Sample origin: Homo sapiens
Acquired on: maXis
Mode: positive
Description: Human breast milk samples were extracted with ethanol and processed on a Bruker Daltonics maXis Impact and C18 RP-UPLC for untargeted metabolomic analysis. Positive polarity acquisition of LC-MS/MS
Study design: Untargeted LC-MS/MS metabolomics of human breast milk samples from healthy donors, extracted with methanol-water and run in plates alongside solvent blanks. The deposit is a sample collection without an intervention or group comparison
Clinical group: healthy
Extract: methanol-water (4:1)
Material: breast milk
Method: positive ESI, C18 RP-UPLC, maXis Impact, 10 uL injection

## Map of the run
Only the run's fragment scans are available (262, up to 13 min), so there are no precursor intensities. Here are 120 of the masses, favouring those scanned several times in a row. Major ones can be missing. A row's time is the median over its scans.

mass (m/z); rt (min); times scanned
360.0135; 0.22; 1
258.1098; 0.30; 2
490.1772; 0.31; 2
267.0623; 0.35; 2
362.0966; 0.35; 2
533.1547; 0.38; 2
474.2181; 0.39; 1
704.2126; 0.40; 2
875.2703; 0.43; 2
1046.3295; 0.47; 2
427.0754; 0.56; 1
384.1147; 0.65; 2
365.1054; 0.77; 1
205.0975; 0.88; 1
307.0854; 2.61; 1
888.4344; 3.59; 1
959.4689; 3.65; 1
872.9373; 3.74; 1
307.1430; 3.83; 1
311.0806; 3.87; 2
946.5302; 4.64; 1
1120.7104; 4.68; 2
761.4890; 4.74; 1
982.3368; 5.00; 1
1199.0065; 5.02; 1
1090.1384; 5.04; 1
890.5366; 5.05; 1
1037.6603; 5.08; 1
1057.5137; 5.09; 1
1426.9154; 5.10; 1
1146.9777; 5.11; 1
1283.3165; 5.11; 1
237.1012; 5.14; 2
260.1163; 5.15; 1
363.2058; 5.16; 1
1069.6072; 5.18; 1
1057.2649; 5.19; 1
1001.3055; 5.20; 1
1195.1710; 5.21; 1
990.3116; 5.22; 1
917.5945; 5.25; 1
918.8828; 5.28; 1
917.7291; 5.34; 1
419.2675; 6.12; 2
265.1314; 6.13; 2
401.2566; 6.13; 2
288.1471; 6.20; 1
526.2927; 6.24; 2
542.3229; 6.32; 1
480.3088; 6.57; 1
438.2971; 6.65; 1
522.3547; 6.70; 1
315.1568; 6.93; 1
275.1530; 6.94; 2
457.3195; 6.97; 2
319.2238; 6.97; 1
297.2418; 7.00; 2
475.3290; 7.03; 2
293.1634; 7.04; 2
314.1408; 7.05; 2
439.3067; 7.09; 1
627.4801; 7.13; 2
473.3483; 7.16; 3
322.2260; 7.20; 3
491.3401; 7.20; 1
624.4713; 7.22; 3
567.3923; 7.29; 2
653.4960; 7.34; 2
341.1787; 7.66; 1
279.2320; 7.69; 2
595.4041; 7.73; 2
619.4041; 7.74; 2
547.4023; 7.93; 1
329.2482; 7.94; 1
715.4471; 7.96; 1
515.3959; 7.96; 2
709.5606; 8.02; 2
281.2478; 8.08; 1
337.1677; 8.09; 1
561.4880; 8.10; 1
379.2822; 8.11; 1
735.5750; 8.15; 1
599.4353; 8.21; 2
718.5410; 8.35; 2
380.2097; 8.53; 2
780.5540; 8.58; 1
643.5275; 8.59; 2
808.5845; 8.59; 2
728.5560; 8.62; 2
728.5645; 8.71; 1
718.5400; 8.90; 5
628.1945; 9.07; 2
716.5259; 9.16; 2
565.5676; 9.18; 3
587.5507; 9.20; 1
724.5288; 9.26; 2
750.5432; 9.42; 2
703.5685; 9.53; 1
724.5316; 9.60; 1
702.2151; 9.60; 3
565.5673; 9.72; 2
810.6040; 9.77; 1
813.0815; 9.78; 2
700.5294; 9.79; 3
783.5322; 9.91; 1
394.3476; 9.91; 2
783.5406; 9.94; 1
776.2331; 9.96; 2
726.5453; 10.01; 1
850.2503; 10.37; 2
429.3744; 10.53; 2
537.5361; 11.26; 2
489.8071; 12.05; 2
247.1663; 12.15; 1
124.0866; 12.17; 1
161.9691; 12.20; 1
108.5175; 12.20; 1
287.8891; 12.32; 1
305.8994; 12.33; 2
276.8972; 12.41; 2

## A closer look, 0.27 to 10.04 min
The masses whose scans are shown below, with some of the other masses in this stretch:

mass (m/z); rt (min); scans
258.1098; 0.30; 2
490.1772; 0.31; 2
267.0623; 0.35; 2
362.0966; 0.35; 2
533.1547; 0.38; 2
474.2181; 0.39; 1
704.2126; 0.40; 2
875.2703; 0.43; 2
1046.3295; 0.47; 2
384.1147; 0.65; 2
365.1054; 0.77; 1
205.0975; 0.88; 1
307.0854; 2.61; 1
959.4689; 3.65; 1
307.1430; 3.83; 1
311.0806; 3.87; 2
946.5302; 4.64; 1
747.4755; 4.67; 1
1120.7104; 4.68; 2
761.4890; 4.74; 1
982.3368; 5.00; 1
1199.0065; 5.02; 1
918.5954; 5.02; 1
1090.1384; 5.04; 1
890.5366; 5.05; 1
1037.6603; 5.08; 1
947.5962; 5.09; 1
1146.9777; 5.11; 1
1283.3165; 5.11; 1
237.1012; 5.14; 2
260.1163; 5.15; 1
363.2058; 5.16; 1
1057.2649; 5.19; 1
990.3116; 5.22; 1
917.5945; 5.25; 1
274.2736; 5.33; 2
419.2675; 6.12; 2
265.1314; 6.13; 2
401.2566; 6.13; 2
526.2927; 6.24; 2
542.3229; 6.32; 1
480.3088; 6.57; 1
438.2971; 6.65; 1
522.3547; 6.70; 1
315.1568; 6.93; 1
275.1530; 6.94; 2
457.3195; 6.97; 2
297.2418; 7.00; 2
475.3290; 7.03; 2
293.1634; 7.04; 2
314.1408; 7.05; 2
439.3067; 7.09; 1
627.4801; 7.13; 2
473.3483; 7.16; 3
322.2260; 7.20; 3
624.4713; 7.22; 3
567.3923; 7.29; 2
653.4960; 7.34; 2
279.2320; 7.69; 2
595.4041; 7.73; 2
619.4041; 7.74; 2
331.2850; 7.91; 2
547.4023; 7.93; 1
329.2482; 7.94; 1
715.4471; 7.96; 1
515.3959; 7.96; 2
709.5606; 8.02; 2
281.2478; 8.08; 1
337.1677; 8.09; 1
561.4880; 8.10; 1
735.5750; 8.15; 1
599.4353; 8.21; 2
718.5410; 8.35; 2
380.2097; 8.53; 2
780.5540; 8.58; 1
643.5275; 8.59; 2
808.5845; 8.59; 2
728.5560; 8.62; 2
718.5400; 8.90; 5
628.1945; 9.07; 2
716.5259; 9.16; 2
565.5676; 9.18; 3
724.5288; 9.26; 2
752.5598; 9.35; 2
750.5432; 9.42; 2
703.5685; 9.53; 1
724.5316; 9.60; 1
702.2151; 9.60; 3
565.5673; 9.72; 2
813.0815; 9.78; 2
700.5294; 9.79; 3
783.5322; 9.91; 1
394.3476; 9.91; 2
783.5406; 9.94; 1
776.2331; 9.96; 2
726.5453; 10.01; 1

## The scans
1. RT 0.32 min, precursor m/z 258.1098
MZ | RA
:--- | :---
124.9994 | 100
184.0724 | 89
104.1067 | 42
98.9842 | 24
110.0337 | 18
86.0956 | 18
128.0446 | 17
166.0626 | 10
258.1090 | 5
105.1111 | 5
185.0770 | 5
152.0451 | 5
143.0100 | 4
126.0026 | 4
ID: Tentative: Glycero-3-phosphocholine (C8H20NO6P, [M+H]+), C[N+](C)(C)CCOP(=O)([O-])OCC(O)CO, or a close isomer.
Annotated peaks: 86.0956 C5H12N+; 98.9842 H4O4P+; 104.1067 C5H14NO+; 124.9994 C2H6O4P+; 166.0626 C5H13NO3P+ (loss of C3H8O3); 184.0724 C5H15NO4P+ (loss of C3H6O2); 258.1090 precursor

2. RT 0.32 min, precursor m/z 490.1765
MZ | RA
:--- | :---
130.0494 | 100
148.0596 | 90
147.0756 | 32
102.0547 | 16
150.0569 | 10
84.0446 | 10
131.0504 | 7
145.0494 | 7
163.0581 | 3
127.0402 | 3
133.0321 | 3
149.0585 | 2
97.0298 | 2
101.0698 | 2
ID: Reads as magnesium adduct ion (MgC17H30N4O11+). (p = 0.56)

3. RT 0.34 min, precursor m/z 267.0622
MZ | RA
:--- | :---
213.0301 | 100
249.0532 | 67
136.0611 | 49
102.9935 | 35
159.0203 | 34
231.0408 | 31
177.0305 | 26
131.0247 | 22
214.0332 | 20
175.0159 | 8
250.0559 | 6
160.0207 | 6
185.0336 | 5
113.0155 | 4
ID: Losses from the precursor: 2 H2O to 231.0408, 3 H2O to 213.0301.

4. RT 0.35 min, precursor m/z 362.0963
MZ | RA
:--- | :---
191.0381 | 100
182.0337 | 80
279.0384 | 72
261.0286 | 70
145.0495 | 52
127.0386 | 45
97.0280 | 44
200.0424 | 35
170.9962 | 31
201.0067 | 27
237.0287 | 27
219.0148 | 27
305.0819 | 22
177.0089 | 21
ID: Losses from the precursor: C6H10O5 to 200.0424, C6H12O6 to 182.0337.

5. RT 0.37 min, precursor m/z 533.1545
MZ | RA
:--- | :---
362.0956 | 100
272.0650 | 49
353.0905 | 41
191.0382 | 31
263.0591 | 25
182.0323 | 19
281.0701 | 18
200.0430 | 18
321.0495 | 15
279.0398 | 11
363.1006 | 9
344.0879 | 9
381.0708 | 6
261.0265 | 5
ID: Ranked ion formulas (unconfirmed): C20H29N4O11S+, score 0.14; C28H25N2O9+, score 0.08. Losses from the precursor: C6H12O6 to 353.0905.

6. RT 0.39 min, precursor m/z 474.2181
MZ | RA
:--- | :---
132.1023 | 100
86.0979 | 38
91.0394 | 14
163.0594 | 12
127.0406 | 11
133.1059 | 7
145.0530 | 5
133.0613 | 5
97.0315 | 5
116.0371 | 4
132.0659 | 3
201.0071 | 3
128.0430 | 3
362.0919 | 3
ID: Small ions: 132.1023 C6H14NO2+, 91.0394 C3H7O3+.

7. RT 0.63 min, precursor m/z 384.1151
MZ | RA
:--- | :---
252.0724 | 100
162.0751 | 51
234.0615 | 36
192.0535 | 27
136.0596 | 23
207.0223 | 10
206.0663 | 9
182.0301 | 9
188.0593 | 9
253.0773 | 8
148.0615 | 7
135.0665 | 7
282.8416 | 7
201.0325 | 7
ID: Formula C14H17N5O8, ion [M+H]+. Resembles S-N6-succinyladenosine (O=C(O)CC(Nc1ncnc2c1ncn2C1OC(CO)C(O)C1O)C(=O)O) but not peak for peak; possibly an isomer. Belongs to Nucleosides, nucleotides, and analogues > Purine nucleosides.
Annotated peaks: 135.0665 C6H7N4+; 136.0596 C4H10NO4+; 148.0615 C6H6N5+; 192.0535 C9H8N2O3+•; 252.0724 C9H10N5O4+

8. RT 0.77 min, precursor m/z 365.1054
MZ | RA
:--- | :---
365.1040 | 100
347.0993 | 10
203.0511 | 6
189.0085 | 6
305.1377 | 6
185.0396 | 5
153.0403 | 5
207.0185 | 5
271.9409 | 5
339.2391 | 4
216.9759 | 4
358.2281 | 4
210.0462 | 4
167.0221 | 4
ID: The ion is C12H22NaO11+. This scan alone may not settle the call.

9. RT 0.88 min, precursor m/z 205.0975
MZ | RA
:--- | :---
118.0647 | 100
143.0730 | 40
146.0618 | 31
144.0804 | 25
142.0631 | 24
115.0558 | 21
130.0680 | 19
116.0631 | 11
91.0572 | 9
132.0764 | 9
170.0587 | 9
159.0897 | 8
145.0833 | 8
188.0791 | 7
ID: C11H13N2O2+; most likely C11H12N2O2 as [M+H]+. No structure assigned. This scan alone may not settle the call. (p = 0.92).
Annotated peaks: 118.0647 C8H8N+ (loss of C3H5NO2); 143.0730 C10H9N+•; 144.0804 C10H10N+ (loss of CH3NO2)

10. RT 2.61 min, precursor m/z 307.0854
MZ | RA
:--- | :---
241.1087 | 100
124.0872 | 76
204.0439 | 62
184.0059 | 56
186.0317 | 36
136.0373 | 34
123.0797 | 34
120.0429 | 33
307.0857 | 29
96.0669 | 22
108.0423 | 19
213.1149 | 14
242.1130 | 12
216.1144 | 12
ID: [M+H]+ of C13H14N4O3S; best candidate, uncertain: Cc1cc(C)nc(NS(=O)(=O)c2ccc(NC=O)cc2)n1. (p = 0.69). Class: Benzene and substituted derivatives.
Candidates for C13H14N4O3S [M+H]+, with the chance of each: Cc1cc(C)nc(NS(=O)(=O)c2ccc(NC=O)cc2)n1 (69%); other (31%)
Annotated peaks: 108.0423 C4H4N4+•; 120.0429 C5H4N4+•; 123.0797 C8H11O+; 124.0872 C6H10N3+; 136.0373 C5H4N4O+•; 184.0059 C7H6NO3S+; 186.0317 C11H6O3+•; 204.0439 C6H10N3O3S+; 241.1087 C13H13N4O+ (loss of H2O2S); 307.0857 precursor

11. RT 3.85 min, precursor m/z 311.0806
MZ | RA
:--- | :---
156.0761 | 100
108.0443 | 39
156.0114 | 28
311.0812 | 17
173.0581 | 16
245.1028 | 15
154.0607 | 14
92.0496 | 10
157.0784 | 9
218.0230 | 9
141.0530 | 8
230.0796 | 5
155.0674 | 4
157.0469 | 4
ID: Likely Sulfadimethoxine, COc1cc(NS(=O)(=O)c2ccc(N)cc2)nc(OC)n1 (C12H14N4O4S, [M+H]+). (p = 0.78). Class: Benzene and substituted derivatives.
Candidates for C12H14N4O4S [M+H]+, with the chance of each: Sulfadimethoxine, COc1cc(NS(=O)(=O)c2ccc(N)cc2)nc(OC)n1 (78%); sulphamoprine, COc1cc(OC)nc(NS(=O)(=O)c2ccc(N)cc2)n1 (9%); Sulfadoxine, COc1ncnc(NS(=O)(=O)c2ccc(N)cc2)c1OC (5%); other (8%)
Annotated peaks: 92.0496 C6H6N+ (piece *c1ccc(N)cc1); 108.0443 C6H6NO+; 154.0607 C6H8N3O2+ (piece *Nc1cc(OC)nc(OC)n1); 156.0114 C6H6NO2S+ (piece *S(=O)(=O)c1ccc(N)cc1); 156.0761 C6H10N3O2+ (piece *Nc1cc(OC)nc(OC)n1); 173.0581 C9H7N3O+•; 218.0230 C6H8N3O4S+ (piece *S(=O)(=O)Nc1cc(OC)nc(OC)n1); 245.1028 C12H13N4O2+ (loss of H2O2S); 311.0812 precursor

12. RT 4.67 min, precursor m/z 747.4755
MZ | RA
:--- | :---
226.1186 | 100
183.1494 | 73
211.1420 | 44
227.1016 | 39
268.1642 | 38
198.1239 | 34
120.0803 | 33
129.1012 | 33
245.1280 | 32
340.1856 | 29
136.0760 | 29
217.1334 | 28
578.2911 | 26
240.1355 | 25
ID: Small ions: 136.0760 C8H10NO+, 120.0803 C8H10N+. Often a marker: 136.0760 (tyrosine immonium), 120.0803 (phenylalanine immonium); isomers are possible.

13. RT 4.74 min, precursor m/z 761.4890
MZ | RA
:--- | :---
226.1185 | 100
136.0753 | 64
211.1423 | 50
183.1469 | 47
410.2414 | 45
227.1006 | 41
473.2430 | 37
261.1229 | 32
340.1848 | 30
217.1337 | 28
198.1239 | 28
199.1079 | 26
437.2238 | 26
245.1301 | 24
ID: No annotation.

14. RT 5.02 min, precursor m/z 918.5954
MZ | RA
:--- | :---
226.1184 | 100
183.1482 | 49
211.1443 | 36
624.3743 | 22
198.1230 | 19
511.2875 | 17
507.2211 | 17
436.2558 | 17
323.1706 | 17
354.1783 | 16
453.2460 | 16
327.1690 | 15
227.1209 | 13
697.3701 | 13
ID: No confident match or formula.

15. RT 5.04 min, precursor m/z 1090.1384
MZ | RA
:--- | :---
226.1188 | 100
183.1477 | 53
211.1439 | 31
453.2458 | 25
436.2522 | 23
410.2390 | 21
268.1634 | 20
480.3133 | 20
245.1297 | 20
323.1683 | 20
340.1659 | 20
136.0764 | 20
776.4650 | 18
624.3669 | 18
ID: Small ions: 136.0764 C8H10NO+. Often a marker: 136.0764 (tyrosine immonium); isomers are possible.

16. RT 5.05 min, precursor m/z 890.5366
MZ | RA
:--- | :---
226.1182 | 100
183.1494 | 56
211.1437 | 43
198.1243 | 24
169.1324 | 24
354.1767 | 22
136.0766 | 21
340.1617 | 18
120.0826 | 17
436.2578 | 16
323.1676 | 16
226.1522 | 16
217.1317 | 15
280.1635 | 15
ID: No confident match or formula.

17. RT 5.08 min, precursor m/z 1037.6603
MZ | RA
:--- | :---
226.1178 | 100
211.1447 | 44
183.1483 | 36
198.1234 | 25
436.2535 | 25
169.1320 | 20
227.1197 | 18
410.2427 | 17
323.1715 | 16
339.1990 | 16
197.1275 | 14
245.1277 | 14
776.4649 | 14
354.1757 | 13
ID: Unknown.

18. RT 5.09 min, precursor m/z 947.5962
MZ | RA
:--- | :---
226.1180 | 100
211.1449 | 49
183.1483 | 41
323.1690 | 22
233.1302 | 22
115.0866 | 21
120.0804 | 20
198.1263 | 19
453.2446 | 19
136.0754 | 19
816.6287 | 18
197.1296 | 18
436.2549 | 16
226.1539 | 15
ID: Small ions: 120.0804 C8H10N+, 115.0866 C5H11N2O+. Often a marker: 120.0804 (phenylalanine immonium); isomers are possible.

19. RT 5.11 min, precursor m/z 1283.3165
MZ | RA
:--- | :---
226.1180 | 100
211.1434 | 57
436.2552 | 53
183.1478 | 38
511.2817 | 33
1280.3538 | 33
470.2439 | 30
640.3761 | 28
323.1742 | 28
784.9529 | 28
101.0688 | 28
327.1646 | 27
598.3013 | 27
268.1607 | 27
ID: No annotation.

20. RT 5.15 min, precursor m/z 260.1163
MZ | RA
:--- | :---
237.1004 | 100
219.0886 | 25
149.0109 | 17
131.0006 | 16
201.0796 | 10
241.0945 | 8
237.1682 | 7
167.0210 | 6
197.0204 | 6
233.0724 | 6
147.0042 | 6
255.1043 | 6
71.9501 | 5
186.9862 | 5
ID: Reads as metal adduct ion. (p = 0.73)

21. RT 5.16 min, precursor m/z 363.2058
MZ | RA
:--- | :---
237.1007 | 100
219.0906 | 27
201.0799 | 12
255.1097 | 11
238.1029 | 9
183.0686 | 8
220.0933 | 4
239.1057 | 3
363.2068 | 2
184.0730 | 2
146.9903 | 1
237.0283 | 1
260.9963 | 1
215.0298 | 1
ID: Ranked ion formulas (unconfirmed): C15H31N4O4S+, score 0.14.

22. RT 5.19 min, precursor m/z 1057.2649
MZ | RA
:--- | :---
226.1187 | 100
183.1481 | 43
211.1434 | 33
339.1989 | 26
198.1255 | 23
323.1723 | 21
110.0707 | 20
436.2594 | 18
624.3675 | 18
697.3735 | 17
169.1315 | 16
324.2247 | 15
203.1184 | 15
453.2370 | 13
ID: Small ions: 110.0707 C5H8N3+. Often a marker: 110.0707 (histidine immonium); isomers are possible.

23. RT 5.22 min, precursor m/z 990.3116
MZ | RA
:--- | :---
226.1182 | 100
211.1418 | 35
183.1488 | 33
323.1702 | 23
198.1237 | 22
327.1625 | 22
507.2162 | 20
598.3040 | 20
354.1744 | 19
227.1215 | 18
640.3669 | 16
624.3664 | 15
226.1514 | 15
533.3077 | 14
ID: Unassigned.

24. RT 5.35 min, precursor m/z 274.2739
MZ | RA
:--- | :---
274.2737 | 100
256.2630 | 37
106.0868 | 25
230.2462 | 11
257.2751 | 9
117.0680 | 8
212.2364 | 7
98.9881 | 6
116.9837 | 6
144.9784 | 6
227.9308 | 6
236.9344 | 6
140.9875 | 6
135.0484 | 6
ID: C16H36NO2+; most likely C16H35NO2 as [M+H]+. No structure assigned.

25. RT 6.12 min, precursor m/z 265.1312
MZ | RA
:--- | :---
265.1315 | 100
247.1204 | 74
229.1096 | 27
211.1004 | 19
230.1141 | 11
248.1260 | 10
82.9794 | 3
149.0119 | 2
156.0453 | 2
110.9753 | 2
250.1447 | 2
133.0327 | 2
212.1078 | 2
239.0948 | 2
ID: Ranked ion formulas (unconfirmed): C10H22N2O4P+, score 0.87. Top candidate: [M+H]+ of C10H21N2O4P. Losses from the precursor: H2O to 247.1204, 2 H2O to 229.1096, 3 H2O to 211.1004.

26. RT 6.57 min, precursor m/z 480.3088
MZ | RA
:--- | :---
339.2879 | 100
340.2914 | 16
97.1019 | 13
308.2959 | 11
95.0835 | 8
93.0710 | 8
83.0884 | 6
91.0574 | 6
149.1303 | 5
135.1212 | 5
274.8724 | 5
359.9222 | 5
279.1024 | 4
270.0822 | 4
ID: lysophosphatidylethanolamine; LPE 18:1; C23H46NO7P; [M+H]+.
Annotated peaks: 97.1019 C7H13+; 308.2959 C20H38NO+; 339.2879 C21H39O3+

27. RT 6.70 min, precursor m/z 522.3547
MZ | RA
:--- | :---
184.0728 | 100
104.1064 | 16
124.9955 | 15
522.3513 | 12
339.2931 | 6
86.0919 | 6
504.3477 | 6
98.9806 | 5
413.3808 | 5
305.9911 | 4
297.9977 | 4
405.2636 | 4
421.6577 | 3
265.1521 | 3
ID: [M+H]+ of LPC 18:1, C26H52NO7P (rule-based lipid annotation).
Annotated peaks: 104.1064 C5H14NO+; 184.0728 C5H15NO4P+; 522.3513 precursor

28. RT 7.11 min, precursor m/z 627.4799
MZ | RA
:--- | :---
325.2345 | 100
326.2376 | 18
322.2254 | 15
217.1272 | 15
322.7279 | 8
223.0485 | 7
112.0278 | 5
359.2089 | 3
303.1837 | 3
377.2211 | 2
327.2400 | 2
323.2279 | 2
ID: The ion is C34H68NaO8+. (p = 0.99). Class: Glycerolipids.
Annotated peaks: 325.2345 C17H34NaO4+

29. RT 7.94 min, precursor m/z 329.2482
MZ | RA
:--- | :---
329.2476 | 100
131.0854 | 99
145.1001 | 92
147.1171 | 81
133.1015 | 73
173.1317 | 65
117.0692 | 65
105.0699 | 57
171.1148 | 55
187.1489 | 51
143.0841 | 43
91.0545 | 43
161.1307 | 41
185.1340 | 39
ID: The ion is C22H33O2+. (p = 1.00).
Annotated peaks: 91.0545 C7H7+; 105.0699 C8H9+; 117.0692 C9H9+; 131.0854 C10H11+; 133.1015 C10H13+; 147.1171 C11H15+; 173.1317 C13H17+; 187.1489 C14H19+; 329.2476 precursor

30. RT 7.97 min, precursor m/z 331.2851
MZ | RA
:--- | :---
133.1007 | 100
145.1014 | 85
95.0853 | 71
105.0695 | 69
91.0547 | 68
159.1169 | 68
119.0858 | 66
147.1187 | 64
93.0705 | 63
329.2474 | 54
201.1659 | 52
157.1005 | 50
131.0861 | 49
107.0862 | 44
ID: C19H39O4+; most likely C19H38O4 as [M+H]+. No structure assigned. (p = 0.85).
Annotated peaks: 91.0547 C7H7+; 93.0705 C7H9+; 95.0853 C7H11+; 105.0695 C8H9+; 107.0862 C8H11+; 119.0858 C9H11+; 131.0861 C10H11+; 133.1007 C10H13+; 145.1014 C11H13+; 159.1169 C12H15+

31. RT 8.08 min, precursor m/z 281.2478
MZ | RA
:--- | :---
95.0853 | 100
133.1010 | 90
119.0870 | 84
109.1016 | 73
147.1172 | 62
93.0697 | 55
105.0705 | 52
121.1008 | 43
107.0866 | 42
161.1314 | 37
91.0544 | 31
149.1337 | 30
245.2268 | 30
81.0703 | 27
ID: The ion is C18H33O2+. (p = 1.00).
Annotated peaks: 81.0703 C6H9+; 91.0544 C7H7+; 93.0697 C7H9+; 95.0853 C7H11+; 105.0705 C8H9+; 109.1016 C8H13+; 121.1008 C9H13+; 133.1010 C10H13+; 147.1172 C11H15+; 245.2268 C18H29+ (loss of 2 H2O)

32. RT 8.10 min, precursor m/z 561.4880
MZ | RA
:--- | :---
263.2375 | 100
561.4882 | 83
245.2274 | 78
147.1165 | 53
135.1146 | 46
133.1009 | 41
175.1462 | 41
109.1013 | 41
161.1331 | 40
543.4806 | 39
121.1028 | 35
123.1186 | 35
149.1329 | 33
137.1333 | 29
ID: The ion is C36H65O4+. (p = 1.00). Class: Fatty Acyls.
Annotated peaks: 109.1013 C8H13+; 133.1009 C10H13+; 137.1333 C10H17+; 147.1165 C11H15+; 149.1329 C11H17+; 161.1331 C12H17+; 245.2274 C18H29+; 263.2375 C18H31O+; 561.4882 precursor

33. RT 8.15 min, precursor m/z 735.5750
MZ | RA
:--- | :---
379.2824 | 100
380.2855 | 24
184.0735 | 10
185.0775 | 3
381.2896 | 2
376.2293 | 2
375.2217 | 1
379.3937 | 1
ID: The ion is C42H80NaO8+. (p = 0.95) Class: Glycerolipids.

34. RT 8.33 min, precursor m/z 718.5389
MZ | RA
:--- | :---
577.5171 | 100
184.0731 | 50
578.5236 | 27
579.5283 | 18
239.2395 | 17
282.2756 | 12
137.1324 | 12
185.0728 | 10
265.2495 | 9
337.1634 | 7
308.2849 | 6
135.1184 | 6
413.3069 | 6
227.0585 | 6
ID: The ion is C39H77NO8P+. (p = 1.00). Class: Glycerophospholipids.
Annotated peaks: 137.1324 C10H17+; 184.0731 C5H15NO4P+; 577.5171 C37H69O4+

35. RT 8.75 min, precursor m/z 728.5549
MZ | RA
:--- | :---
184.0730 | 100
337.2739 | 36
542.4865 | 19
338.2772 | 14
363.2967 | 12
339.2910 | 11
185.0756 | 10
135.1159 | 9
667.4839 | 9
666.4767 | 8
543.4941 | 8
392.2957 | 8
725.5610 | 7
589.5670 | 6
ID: The ion is C41H79NO7P+. (p = 0.94). Class: Glycerophospholipids.
Annotated peaks: 135.1159 C10H15+; 184.0730 C5H15NO4P+; 337.2739 C21H37O3+; 339.2910 C21H39O3+; 392.2957 C27H38NO+; 542.4865 C40H62+•; 543.4941 C40H63+

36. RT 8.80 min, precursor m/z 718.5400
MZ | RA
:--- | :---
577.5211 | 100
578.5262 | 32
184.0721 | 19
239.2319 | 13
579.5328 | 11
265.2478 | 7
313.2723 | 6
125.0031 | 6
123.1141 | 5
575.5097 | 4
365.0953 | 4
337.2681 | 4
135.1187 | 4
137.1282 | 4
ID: The ion is C39H77NO8P+. (p = 1.00). Class: Glycerophospholipids.
Annotated peaks: 313.2723 C19H37O3+; 577.5211 C37H69O4+; 579.5328 C37H71O4+

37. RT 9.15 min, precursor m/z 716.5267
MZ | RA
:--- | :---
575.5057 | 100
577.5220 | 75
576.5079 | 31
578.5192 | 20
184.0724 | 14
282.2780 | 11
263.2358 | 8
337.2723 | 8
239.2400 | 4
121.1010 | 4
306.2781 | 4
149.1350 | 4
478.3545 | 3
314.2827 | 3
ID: The ion is C39H75NO8P+. (p = 1.00). Class: Glycerophospholipids.
Annotated peaks: 121.1010 C9H13+; 184.0724 C5H15NO4P+; 263.2358 C18H31O+; 282.2780 C18H36NO+; 306.2781 C20H36NO+; 337.2723 C21H37O3+; 575.5057 C37H67O4+; 577.5220 C37H69O4+

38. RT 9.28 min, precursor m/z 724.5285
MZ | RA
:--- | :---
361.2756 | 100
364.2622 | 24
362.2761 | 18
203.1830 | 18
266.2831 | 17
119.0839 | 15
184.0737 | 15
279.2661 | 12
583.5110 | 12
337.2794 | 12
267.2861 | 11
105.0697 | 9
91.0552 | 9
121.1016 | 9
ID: The ion is C41H75NO7P+. (p = 1.00). Class: Glycerophospholipids.
Annotated peaks: 91.0552 C7H7+; 105.0697 C8H9+; 121.1016 C9H13+; 184.0737 C5H15NO4P+; 266.2831 C18H36N+; 583.5110 C39H67O3+

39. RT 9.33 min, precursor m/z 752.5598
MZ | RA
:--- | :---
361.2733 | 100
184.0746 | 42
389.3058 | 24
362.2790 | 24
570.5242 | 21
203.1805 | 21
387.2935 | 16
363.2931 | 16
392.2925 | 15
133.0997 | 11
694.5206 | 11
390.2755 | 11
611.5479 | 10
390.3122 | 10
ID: The ion is C43H79NO7P+. (p = 0.99).
Annotated peaks: 203.1805 C15H23+; 361.2733 C23H37O3+; 363.2931 C26H37N+•; 387.2935 C28H37N+•; 389.3058 C25H41O3+; 390.2755 C20H41NO4P+; 392.2925 C20H43NO4P+; 570.5242 C38H68NO2+; 694.5206 C40H73NO6P+ (loss of C3H6O)

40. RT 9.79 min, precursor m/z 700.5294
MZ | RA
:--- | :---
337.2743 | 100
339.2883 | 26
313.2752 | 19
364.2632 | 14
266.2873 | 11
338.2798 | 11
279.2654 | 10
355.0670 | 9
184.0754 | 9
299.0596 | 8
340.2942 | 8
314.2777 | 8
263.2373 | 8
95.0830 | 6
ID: The ion is C39H75NO7P+. (p = 1.00). Class: Glycerophospholipids.
Annotated peaks: 184.0754 C12H10NO+; 263.2373 C18H31O+; 313.2752 C19H37O3+; 337.2743 C21H37O3+; 339.2883 C21H39O3+; 364.2632 C25H34NO+

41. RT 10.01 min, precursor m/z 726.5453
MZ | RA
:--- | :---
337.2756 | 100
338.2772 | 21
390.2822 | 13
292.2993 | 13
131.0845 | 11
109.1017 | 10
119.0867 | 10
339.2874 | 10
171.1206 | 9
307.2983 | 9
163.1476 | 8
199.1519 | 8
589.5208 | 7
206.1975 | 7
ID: C41H77NO7P+; most likely C41H76NO7P as [M+H]+. No structure assigned. (p = 0.94). Class: Glycerophospholipids.
Annotated peaks: 109.1017 C8H13+; 163.1476 C12H19+; 292.2993 C20H38N+; 307.2983 C21H39O+; 589.5208 C38H69O4+

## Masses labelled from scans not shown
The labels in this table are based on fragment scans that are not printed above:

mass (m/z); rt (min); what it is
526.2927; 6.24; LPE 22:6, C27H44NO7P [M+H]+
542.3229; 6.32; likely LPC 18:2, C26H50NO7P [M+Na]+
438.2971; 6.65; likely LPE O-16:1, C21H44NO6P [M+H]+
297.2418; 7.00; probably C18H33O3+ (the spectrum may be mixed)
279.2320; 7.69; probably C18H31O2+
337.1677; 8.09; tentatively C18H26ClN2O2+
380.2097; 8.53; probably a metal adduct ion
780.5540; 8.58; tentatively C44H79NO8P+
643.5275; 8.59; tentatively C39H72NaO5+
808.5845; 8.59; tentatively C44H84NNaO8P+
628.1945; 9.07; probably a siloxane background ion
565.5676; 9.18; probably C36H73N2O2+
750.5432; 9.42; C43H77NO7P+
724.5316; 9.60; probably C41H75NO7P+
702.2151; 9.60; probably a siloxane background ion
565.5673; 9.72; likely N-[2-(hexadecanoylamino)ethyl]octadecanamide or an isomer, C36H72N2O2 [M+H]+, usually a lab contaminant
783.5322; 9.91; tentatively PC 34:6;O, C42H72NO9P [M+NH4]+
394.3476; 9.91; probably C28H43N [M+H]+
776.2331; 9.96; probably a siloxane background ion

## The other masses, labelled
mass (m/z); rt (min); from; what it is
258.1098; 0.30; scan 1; tentatively Glycero-3-phosphocholine or an isomer, C8H20NO6P [M+H]+
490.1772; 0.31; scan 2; probably a magnesium adduct ion
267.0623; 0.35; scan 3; unknown
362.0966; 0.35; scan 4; unknown
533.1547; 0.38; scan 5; unknown
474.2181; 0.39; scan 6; unknown
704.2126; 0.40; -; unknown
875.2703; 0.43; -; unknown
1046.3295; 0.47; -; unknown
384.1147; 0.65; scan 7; tentatively S-N6-succinyladenosine or an isomer, C14H17N5O8 [M+H]+
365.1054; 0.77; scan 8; probably C12H22NaO11+
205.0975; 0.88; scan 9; probably C11H12N2O2 [M+H]+
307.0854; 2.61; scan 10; tentatively Cc1cc(C)nc(NS(=O)(=O)c2ccc(NC=O)cc2)n1, C13H14N4O3S [M+H]+
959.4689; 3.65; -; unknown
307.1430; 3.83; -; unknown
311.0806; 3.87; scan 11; likely Sulfadimethoxine, C12H14N4O4S [M+H]+, often an added standard
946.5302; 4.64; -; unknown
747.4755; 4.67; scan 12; unknown
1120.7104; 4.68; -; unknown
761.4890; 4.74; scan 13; unknown
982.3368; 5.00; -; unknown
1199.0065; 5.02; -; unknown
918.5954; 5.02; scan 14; unknown
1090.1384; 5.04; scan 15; unknown
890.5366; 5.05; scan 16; unknown
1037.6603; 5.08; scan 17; unknown
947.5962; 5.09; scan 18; unknown
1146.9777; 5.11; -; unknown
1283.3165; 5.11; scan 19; unknown
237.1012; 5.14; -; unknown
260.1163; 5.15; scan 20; probably a metal adduct ion
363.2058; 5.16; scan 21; unknown
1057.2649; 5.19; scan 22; unknown
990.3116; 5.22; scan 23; unknown
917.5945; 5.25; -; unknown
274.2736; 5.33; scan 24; probably C16H35NO2 [M+H]+
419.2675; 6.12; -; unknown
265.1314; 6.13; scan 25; unknown
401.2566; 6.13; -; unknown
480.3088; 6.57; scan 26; LPE 18:1, C23H46NO7P [M+H]+
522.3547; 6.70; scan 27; LPC 18:1, C26H52NO7P [M+H]+
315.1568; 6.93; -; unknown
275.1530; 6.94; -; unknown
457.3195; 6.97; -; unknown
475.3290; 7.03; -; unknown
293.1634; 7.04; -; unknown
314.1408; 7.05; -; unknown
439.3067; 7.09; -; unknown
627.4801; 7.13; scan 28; C34H68NaO8+
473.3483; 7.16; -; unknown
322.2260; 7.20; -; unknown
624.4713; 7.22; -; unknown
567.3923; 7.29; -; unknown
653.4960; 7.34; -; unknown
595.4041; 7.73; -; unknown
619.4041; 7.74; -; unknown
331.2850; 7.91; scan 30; probably C19H38O4 [M+H]+
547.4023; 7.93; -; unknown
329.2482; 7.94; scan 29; C22H33O2+
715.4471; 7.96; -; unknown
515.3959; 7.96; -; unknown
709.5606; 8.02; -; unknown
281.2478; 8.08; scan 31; C18H33O2+
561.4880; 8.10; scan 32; C36H65O4+
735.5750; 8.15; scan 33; C42H80NaO8+
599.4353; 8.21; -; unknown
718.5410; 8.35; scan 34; C39H77NO8P+
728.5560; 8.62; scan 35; C41H79NO7P+
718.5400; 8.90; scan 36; C39H77NO8P+
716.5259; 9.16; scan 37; C39H75NO8P+
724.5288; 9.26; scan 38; C41H75NO7P+
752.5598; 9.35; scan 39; C43H79NO7P+
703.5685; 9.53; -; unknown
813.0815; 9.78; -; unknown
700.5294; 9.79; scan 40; C39H75NO7P+
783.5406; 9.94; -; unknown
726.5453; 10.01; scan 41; probably C41H76NO7P [M+H]+